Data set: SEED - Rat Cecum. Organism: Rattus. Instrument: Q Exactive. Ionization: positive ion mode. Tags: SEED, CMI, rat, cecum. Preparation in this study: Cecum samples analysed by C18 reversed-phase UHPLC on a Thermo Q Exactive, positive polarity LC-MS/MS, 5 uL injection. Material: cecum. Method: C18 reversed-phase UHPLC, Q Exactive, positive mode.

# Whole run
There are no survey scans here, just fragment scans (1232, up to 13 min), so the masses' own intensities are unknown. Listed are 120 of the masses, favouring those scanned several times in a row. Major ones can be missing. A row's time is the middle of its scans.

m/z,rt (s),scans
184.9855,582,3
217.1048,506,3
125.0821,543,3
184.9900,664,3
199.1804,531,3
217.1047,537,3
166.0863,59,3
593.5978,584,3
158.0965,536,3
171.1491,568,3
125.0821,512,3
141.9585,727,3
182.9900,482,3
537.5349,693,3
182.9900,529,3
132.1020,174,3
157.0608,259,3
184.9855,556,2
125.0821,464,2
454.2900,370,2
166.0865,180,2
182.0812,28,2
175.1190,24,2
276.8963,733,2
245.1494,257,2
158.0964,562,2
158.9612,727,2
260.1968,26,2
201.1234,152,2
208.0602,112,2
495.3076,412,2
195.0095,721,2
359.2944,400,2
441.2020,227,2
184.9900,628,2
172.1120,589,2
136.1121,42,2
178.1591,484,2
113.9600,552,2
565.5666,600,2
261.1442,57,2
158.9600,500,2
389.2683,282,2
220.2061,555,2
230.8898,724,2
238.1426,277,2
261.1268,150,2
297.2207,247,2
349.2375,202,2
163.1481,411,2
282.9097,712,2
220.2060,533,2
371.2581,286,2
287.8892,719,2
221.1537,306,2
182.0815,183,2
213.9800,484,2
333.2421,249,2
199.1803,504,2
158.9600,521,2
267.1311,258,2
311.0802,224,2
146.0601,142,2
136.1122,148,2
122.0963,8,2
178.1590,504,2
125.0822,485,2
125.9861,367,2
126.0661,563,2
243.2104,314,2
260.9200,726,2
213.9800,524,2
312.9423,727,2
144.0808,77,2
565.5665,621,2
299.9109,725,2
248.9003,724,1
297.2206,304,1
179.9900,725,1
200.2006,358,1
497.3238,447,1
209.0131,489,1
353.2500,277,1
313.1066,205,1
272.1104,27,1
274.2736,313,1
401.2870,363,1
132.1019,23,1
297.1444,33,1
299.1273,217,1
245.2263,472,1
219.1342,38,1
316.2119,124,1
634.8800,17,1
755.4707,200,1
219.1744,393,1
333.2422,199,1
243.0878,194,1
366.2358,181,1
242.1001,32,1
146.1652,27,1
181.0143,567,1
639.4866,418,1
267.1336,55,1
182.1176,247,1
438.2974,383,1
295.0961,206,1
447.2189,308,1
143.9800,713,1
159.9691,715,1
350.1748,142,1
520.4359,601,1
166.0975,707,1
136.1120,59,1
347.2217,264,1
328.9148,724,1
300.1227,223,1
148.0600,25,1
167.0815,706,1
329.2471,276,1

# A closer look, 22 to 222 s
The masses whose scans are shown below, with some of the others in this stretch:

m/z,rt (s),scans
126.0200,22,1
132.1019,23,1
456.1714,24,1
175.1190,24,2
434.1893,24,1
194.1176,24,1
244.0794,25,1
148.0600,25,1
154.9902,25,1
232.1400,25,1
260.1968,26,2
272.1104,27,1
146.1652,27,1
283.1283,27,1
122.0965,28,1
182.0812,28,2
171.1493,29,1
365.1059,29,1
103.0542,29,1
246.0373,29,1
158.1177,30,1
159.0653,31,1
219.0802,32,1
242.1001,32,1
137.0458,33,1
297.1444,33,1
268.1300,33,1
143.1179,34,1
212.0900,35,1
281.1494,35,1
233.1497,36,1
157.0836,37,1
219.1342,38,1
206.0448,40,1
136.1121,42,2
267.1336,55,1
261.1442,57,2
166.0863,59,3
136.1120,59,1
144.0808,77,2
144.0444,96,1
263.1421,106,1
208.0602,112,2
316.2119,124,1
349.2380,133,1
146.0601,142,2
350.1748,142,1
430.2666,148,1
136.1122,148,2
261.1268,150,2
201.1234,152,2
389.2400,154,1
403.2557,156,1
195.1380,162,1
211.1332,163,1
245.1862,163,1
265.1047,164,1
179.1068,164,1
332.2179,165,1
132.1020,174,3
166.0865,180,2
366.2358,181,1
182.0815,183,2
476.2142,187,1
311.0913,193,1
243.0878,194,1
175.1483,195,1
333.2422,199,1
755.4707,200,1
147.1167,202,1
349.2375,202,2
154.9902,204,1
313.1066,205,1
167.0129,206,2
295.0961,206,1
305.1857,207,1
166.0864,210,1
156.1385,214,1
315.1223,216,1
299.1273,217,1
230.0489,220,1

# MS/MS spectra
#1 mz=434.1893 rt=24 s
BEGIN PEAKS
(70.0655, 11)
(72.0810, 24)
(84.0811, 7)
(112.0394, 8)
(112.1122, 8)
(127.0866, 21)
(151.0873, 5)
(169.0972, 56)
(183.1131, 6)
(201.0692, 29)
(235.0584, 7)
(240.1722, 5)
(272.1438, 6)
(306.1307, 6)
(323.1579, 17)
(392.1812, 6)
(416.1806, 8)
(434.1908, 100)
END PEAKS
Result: Fragment formulas: 169.0972 C8H13N2O2+, 127.0866 C6H11N2O+, 72.0810 C4H10N+. Likely formula C17H31N5O4S2 ([M+H]+, ion C17H32N5O4S2+).

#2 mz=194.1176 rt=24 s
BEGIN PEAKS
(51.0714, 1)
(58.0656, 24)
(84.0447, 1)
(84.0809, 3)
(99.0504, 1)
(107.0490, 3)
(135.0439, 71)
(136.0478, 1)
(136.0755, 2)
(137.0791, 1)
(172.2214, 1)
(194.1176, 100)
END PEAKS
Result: Assigned ions: 135.0439 C8H7O2+, 58.0656 C3H8N+. [M]+ of C11H16NO2; best candidate, uncertain: (4-carboxyphenyl)methyl-trimethylazanium, C[N+](C)(C)Cc1ccc(C(=O)O)cc1.
Ranked candidates for C11H16NO2 [M]+:
- (4-carboxyphenyl)methyl-trimethylazanium, C[N+](C)(C)Cc1ccc(C(=O)O)cc1, p=0.57
- (3-carboxyphenyl)methyl-trimethylazanium, C[N+](C)(C)Cc1cccc(C(=O)O)c1, p=0.06
- not listed, p=0.37

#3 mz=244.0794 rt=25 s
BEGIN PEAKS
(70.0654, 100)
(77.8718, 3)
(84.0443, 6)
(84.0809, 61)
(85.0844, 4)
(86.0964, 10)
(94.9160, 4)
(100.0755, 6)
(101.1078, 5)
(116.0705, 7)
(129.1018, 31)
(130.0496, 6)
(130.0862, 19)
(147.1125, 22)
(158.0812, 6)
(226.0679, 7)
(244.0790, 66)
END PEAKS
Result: Likely formula C8H15NO6 ([M+Na]+, ion C8H15NNaO6+). A better scan would help confirm this.
Ranked candidates for C8H15NO6 [M+Na]+:
- N-Acetyl-D-Mannosamine, CC(=O)NC(C=O)C(O)C(O)C(O)CO, p=0.12
- N-acetylglucosamine, CC(=O)NC1C(O)OC(CO)C(O)C1O, p=0.05
- not listed, p=0.83

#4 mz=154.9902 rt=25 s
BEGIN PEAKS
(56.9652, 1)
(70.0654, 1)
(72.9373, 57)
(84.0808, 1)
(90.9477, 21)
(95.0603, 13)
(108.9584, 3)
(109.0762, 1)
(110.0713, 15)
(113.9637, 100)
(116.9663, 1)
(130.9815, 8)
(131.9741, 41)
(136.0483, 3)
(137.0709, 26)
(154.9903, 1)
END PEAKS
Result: Reads as inorganic or metal-containing ion.

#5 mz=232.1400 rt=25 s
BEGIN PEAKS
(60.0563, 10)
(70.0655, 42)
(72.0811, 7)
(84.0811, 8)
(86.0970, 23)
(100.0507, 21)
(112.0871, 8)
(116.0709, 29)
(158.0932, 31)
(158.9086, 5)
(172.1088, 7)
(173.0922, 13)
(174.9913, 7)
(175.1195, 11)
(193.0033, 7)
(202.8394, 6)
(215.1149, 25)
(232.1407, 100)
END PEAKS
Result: Assigned product ions: 173.0922 C7H13N2O3+, 158.0932 C6H12N3O2+, 116.0709 C5H10NO2+, 100.0507 C3H6N3O+, 86.0970 C5H12N+, 70.0655 C4H8N+. Tentatively Gly-Arg, N=C(N)NCCCC(NC(=O)CN)C(=O)O or a related isomer (C8H17N5O3, [M+H]+).

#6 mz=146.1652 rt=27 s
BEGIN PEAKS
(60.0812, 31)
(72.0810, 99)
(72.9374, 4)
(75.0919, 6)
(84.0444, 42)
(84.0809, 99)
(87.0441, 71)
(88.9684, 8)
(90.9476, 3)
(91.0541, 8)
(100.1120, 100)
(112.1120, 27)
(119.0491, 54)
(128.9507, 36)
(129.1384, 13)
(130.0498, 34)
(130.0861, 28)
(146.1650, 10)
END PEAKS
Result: Assigned ions: 129.1384 C7H17N2+, 100.1120 C6H14N+, 75.0919 C3H11N2+, 72.0810 C4H10N+, 60.0812 C3H10N+. [M+H]+ of C7H19N3; best candidate, uncertain: spermidine, NCCCCNCCCN. Some main peaks are unassigned, so the spectrum may be mixed.

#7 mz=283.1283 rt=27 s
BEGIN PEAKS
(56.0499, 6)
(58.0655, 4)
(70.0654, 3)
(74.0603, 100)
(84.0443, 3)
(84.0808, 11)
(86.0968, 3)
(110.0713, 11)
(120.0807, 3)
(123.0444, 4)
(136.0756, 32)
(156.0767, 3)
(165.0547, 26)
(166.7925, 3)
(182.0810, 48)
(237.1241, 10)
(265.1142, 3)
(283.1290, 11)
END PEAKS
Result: Assigned ions: 182.0810 C9H12NO3+, 74.0603 C3H8NO+. Likely Thr-Tyr, CC(O)C(N)C(=O)NC(Cc1ccc(O)cc1)C(=O)O or a close isomer (C13H18N2O5, [M+H]+).

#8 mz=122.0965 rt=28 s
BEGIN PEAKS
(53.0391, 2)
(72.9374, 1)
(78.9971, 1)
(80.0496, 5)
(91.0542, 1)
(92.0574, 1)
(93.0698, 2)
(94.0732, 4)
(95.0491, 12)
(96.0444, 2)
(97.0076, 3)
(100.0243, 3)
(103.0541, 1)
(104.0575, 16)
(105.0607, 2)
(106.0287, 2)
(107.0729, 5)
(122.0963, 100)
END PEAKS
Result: Assigned product ions: 93.0698 C7H9+, 80.0496 C5H6N+, 53.0391 C4H5+. Likely formula C8H11N ([M+H]+, ion C8H12N+).

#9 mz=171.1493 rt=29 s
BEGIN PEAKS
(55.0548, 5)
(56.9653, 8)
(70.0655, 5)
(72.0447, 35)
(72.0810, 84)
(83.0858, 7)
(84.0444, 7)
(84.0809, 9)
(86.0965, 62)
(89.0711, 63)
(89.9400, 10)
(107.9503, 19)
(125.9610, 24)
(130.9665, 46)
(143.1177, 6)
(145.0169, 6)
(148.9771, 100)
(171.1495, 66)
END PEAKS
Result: Assigned product ions: 89.0711 C3H9N2O+, 86.0965 C5H12N+, 72.0810 C4H10N+, 72.0447 C3H6NO+. Likely formula C9H18N2O ([M+H]+, ion C9H19N2O+).

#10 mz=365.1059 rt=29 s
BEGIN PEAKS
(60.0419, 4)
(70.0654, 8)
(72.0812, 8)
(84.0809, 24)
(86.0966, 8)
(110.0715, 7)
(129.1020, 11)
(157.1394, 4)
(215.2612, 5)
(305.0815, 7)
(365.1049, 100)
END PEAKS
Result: By mass alone: 86.0966 C5H12N+, 84.0809 C5H10N+, 72.0812 C4H10N+, 70.0654 C4H8N+. Often a marker: 86.0966 (leucine or isoleucine immonium), 84.0809 (lysine or pipecolate immonium), 70.0654 (proline immonium); isomers are possible.

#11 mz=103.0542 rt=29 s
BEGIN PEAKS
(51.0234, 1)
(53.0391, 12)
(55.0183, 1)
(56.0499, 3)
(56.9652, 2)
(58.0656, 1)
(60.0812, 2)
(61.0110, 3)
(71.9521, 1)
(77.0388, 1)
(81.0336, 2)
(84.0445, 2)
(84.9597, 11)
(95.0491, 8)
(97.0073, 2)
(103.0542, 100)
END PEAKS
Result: Composition C8H7+; not identified further. A better scan would help confirm this.

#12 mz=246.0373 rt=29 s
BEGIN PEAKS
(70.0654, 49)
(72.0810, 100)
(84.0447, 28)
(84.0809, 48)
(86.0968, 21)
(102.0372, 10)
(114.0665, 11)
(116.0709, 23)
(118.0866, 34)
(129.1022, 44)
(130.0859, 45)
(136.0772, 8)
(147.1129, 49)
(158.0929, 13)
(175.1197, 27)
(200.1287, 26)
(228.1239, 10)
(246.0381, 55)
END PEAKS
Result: Ion formula probably C10H9NNaO5+. This ion alone may not settle the call. Some main peaks are unassigned, so the spectrum may be mixed.

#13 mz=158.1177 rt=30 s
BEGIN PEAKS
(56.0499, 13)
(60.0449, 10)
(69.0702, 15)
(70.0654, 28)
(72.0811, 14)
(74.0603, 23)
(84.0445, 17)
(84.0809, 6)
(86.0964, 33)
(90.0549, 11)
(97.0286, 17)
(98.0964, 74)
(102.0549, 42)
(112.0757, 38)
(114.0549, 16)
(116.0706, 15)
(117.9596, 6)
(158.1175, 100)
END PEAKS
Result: Assigned ions: 102.0549 C4H8NO2+, 98.0964 C6H12N+. Likely formula C8H15NO2 ([M+H]+, ion C8H16NO2+).

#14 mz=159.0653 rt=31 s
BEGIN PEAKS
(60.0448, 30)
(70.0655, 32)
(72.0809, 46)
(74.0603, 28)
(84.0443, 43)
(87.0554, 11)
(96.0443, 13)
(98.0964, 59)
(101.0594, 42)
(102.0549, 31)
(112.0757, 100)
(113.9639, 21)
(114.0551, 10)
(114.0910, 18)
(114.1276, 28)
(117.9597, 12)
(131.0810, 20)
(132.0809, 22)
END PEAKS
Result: By mass alone: 114.0551 C5H8NO2+, 102.0549 C4H8NO2+, 96.0443 C5H6NO+, 87.0554 C3H7N2O+, 84.0443 C4H6NO+. Often a marker: 84.0443 (glutamate or glutamine fragment); isomers are possible.

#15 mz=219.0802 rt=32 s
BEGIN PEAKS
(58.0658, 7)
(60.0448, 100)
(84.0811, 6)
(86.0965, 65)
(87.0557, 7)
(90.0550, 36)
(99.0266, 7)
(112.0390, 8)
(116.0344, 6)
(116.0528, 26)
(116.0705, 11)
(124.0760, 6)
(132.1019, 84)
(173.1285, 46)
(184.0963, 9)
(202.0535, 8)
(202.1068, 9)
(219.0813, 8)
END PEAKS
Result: Fragments: 132.1019 C6H14NO2+, 86.0965 C5H12N+, 60.0448 C2H6NO+. Likely formula C8H14N2O3S ([M+H]+, ion C8H15N2O3S+). Class: Carboxylic acids and derivatives.

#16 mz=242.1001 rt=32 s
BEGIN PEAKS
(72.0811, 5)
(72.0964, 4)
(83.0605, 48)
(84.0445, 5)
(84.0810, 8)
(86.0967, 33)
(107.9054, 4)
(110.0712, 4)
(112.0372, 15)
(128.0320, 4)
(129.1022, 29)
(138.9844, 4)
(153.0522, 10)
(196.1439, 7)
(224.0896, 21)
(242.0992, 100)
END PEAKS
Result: Assigned product ions: 224.0896 C9H15NNaO4+, 112.0372 C3H7NNaO2+, 86.0967 C5H12N+. Likely pantothenic acid, CC(C)(CO)C(O)C(=O)NCCC(=O)O (C9H17NO5, [M+Na]+).
Ranked candidates for C9H17NO5 [M+Na]+:
- pantothenic acid, CC(C)(CO)C(O)C(=O)NCCC(=O)O, p=0.85
- not listed, p=0.15

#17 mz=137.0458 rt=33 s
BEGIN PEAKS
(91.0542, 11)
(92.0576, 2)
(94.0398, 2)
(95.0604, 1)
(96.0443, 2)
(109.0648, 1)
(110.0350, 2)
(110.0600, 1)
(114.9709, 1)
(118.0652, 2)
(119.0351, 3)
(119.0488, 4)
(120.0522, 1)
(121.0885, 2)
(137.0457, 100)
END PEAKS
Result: Fragments: 119.0351 C5H3N4+, 110.0350 C4H4N3O+, 94.0398 C4H4N3+. Composition C5H5N4O+; not identified further.

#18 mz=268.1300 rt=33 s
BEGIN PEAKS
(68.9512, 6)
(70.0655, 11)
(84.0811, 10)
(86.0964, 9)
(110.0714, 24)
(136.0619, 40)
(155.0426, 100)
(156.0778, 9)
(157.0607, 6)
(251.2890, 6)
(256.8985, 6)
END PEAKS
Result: By mass alone: 136.0619 C5H6N5+, 110.0714 C5H8N3+, 86.0964 C5H12N+, 84.0811 C5H10N+, 70.0655 C4H8N+. Often a marker: 136.0619 (protonated adenine), 110.0714 (histidine immonium); isomers are possible.

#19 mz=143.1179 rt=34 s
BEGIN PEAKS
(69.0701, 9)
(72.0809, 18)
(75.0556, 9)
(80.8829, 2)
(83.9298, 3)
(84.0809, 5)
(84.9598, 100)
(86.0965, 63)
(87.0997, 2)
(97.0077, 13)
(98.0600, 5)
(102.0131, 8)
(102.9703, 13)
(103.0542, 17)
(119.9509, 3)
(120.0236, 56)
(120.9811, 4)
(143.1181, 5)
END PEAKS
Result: Assigned product ions: 86.0965 C5H12N+, 72.0809 C4H10N+. Likely formula C7H14N2O ([M+H]+, ion C7H15N2O+). Some main peaks are unassigned, so the spectrum may be mixed.

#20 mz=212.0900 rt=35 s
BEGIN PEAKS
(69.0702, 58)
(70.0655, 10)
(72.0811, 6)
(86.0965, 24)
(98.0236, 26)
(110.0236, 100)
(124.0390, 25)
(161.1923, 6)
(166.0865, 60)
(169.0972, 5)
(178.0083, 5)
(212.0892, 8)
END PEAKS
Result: By mass alone: 110.0236 C5H4NO2+, 98.0236 C4H4NO2+, 86.0965 C5H12N+, 70.0655 C4H8N+, 69.0702 C5H9+. Often a marker: 86.0965 (leucine or isoleucine immonium); isomers are possible.

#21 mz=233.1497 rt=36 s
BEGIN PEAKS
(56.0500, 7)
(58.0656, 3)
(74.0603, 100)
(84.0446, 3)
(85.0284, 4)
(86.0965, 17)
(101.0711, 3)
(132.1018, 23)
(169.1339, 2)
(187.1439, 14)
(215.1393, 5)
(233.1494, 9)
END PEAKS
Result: Fragments: 215.1393 C10H19N2O3+, 187.1439 C9H19N2O2+, 132.1018 C6H14NO2+, 86.0965 C5H12N+, 74.0603 C3H8NO+, 56.0500 C3H6N+. Likely formula C10H20N2O4 ([M+H]+, ion C10H21N2O4+).

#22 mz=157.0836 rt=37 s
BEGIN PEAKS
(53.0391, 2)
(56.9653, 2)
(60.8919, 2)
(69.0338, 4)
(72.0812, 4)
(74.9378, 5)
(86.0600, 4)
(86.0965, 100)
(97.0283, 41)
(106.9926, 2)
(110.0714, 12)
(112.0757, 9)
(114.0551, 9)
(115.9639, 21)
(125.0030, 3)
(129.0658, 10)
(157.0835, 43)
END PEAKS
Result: By mass alone: 129.0658 C5H9N2O2+, 114.0551 C5H8NO2+, 112.0757 C6H10NO+, 110.0714 C5H8N3+, 97.0283 C5H5O2+.

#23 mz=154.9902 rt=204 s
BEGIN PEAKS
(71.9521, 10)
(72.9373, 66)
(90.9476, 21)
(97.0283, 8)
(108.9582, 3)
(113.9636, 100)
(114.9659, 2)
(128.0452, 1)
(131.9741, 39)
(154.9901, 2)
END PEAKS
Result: Reads as inorganic or metal-containing ion.

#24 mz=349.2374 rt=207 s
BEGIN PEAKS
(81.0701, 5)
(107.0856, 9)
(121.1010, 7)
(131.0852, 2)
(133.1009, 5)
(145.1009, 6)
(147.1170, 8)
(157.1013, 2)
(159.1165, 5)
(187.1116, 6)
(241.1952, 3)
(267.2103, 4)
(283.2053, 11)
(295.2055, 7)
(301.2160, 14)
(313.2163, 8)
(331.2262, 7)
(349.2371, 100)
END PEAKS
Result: Fragments: 313.2163 C21H29O2+, 301.2160 C20H29O2+, 295.2055 C21H27O+, 283.2053 C20H27O+, 147.1170 C11H15+, 107.0856 C8H11+. Tentatively Alfadolone, CC12CC(=O)C3C(CCC4CC(O)CCC43C)C1CCC2C(=O)CO or a related isomer (C21H32O4, [M+H]+).
Ranked candidates for C21H32O4 [M+H]+:
- Alfadolone, CC12CC(=O)C3C(CCC4CC(O)CCC43C)C1CCC2C(=O)CO, p=0.21
- CC1(O)CCC2C(CCC3C2C(=O)CC2(C)C(C(=O)CO)CCC32)C1, p=0.08
- CC12CCCCC1CCC1C2C2CC3(C(O)O2)C(C(=O)CO)CCC13, p=0.07
- CC(=O)C1(O)CCC2C3CCC4CC(O)CCC4(C)C3C(=O)CC21C, p=0.05
- not listed, p=0.59

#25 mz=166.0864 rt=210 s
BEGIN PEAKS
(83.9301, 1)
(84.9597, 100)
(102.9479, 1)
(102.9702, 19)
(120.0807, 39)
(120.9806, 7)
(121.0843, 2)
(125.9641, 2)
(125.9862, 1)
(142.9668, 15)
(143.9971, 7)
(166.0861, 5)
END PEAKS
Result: Composition C9H12NO2+; not identified further. Some main peaks are unassigned, so the spectrum may be mixed.

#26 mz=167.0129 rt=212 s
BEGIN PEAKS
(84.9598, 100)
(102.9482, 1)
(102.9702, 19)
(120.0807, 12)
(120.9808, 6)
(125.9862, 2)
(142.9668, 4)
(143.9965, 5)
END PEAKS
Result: Probably not a sample metabolite as such: calcium adduct ion, CaC5H7N2O2+.

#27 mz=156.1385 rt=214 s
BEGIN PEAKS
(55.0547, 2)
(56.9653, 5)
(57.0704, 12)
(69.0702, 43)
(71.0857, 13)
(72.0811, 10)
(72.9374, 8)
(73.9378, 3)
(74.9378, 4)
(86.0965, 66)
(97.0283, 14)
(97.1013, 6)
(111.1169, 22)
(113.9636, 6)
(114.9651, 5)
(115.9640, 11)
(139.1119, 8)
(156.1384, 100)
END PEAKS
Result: Peaks explained: 111.1169 C8H15+, 86.0965 C5H12N+, 72.0811 C4H10N+, 71.0857 C5H11+, 69.0702 C5H9+, 57.0704 C4H9+. A weak lead: FA 9:1 amide, C9H17NO, [M+H]+.

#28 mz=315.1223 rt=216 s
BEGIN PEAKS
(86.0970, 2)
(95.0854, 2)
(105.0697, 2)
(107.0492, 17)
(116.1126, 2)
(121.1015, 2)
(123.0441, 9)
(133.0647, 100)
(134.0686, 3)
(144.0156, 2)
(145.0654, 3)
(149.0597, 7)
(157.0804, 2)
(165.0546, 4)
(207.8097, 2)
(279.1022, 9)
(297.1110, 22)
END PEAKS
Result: Fragments: 297.1110 C18H17O4+, 133.0647 C9H9O+. Likely formula C18H18O5 ([M+H]+, ion C18H19O5+).
Ranked candidates for C18H18O5 [M+H]+:
- 5-Hydroxyenterolactone, O=C1OCC(Cc2cccc(O)c2)C1Cc1cc(O)cc(O)c1, p=0.26
- 4'-Hydroxyenterolactone, O=C1OCC(Cc2ccc(O)c(O)c2)C1Cc1cccc(O)c1, p=0.10
- 4-Hydroxyenterolactone, O=C1OCC(Cc2cccc(O)c2)C1Cc1ccc(O)c(O)c1, p=0.08
- 6'-Hydroxyenterolactone, O=C1OCC(Cc2cc(O)ccc2O)C1Cc1cccc(O)c1, p=0.04
- 6-Hydroxyenterolactone, O=C1OCC(Cc2cccc(O)c2)C1Cc1cc(O)ccc1O, p=0.04
- not listed, p=0.48

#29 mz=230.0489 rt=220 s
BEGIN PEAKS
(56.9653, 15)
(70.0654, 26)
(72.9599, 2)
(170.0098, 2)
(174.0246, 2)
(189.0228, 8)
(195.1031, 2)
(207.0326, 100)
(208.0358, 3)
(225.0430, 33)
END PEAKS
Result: Reads as siloxane background ion.

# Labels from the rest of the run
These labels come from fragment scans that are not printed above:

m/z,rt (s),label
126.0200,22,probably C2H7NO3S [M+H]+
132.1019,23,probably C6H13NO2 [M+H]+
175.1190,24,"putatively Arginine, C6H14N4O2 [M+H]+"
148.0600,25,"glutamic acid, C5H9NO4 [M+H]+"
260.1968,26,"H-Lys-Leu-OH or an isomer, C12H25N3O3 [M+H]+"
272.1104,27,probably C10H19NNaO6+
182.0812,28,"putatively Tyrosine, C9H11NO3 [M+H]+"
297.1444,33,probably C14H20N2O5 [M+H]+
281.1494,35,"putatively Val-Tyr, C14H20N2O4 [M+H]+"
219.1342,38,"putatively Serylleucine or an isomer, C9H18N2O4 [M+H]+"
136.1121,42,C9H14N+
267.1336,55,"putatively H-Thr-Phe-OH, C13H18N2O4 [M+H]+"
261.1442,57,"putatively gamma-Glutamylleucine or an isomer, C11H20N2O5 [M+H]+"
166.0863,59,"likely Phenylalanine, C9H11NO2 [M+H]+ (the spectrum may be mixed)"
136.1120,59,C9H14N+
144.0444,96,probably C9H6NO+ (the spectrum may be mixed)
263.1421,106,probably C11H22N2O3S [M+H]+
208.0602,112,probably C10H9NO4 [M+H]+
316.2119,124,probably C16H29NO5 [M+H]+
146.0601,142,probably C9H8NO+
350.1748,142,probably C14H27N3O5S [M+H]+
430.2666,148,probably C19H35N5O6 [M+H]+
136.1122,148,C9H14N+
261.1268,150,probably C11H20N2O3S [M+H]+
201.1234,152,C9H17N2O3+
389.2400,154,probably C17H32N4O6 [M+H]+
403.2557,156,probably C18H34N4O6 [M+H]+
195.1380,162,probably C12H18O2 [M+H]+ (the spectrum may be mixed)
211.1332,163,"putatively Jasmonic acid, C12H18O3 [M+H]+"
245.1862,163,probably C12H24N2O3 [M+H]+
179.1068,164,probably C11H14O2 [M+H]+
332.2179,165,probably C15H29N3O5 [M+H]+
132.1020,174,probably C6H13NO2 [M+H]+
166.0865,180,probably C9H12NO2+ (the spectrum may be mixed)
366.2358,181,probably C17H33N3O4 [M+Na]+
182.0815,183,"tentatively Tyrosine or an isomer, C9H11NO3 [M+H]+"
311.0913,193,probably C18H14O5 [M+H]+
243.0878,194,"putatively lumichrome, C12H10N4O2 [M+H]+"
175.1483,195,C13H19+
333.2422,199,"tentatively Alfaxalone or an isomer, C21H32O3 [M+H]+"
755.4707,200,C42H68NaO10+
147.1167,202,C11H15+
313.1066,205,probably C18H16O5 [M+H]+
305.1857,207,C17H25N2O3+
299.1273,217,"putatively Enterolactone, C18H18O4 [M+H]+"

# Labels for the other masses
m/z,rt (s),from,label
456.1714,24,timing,probably [M+Na]+ of the molecule that gives 434.1893 (C17H31N5O4S2)
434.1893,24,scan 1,probably C17H31N5O4S2 [M+H]+
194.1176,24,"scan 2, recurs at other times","tentatively (4-carboxyphenyl)methyl-trimethylazanium, C11H16NO2 [M]+, usually a lab contaminant (perhaps background, or a peak's tail)"
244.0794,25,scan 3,probably C8H15NO6 [M+Na]+
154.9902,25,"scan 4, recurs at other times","probably an inorganic or metal-containing ion (perhaps background, or a peak's tail)"
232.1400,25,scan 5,"tentatively Gly-Arg or an isomer, C8H17N5O3 [M+H]+"
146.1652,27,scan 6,"tentatively spermidine, C7H19N3 [M+H]+ (the spectrum may be mixed)"
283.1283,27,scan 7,"likely Thr-Tyr or an isomer, C13H18N2O5 [M+H]+"
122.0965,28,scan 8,probably C8H11N [M+H]+
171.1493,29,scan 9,probably C9H18N2O [M+H]+
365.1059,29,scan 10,not assigned
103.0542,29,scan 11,probably C8H7+
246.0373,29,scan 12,tentatively C10H9NNaO5+ (the spectrum may be mixed)
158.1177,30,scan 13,probably C8H15NO2 [M+H]+
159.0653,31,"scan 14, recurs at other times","not assigned (perhaps background, or a peak's tail)"
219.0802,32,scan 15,probably C8H14N2O3S [M+H]+
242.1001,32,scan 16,"likely pantothenic acid, C9H17NO5 [M+Na]+"
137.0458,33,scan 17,probably C5H5N4O+
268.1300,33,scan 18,not assigned
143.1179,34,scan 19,probably C7H14N2O [M+H]+ (the spectrum may be mixed)
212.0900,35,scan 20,not assigned
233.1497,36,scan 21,probably C10H20N2O4 [M+H]+
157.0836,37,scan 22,not assigned
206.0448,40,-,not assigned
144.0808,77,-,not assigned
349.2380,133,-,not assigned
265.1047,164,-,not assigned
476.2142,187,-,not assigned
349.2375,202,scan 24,"tentatively Alfadolone or an isomer, C21H32O4 [M+H]+"
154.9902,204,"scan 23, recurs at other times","probably an inorganic or metal-containing ion (perhaps background, or a peak's tail)"
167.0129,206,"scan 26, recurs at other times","probably a calcium adduct ion (perhaps background, or a peak's tail)"
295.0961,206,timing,probably [M+H-H2O]+ of the molecule that gives 313.1066 (C18H16O5)
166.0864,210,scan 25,probably C9H12NO2+ (the spectrum may be mixed)
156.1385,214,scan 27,"tentatively FA 9:1 amide, C9H17NO [M+H]+"
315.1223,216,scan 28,probably C18H18O5 [M+H]+
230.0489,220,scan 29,probably a siloxane background ion

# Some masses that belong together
- At 24 s, 2 masses probably come from one molecule, C17H31N5O4S2: 434.1893 [M+H]+ and 456.1714 [M+Na]+.
- At 205 s, 2 masses probably come from one molecule, C18H16O5: 313.1066 [M+H]+ and 295.0961 [M+H-H2O]+.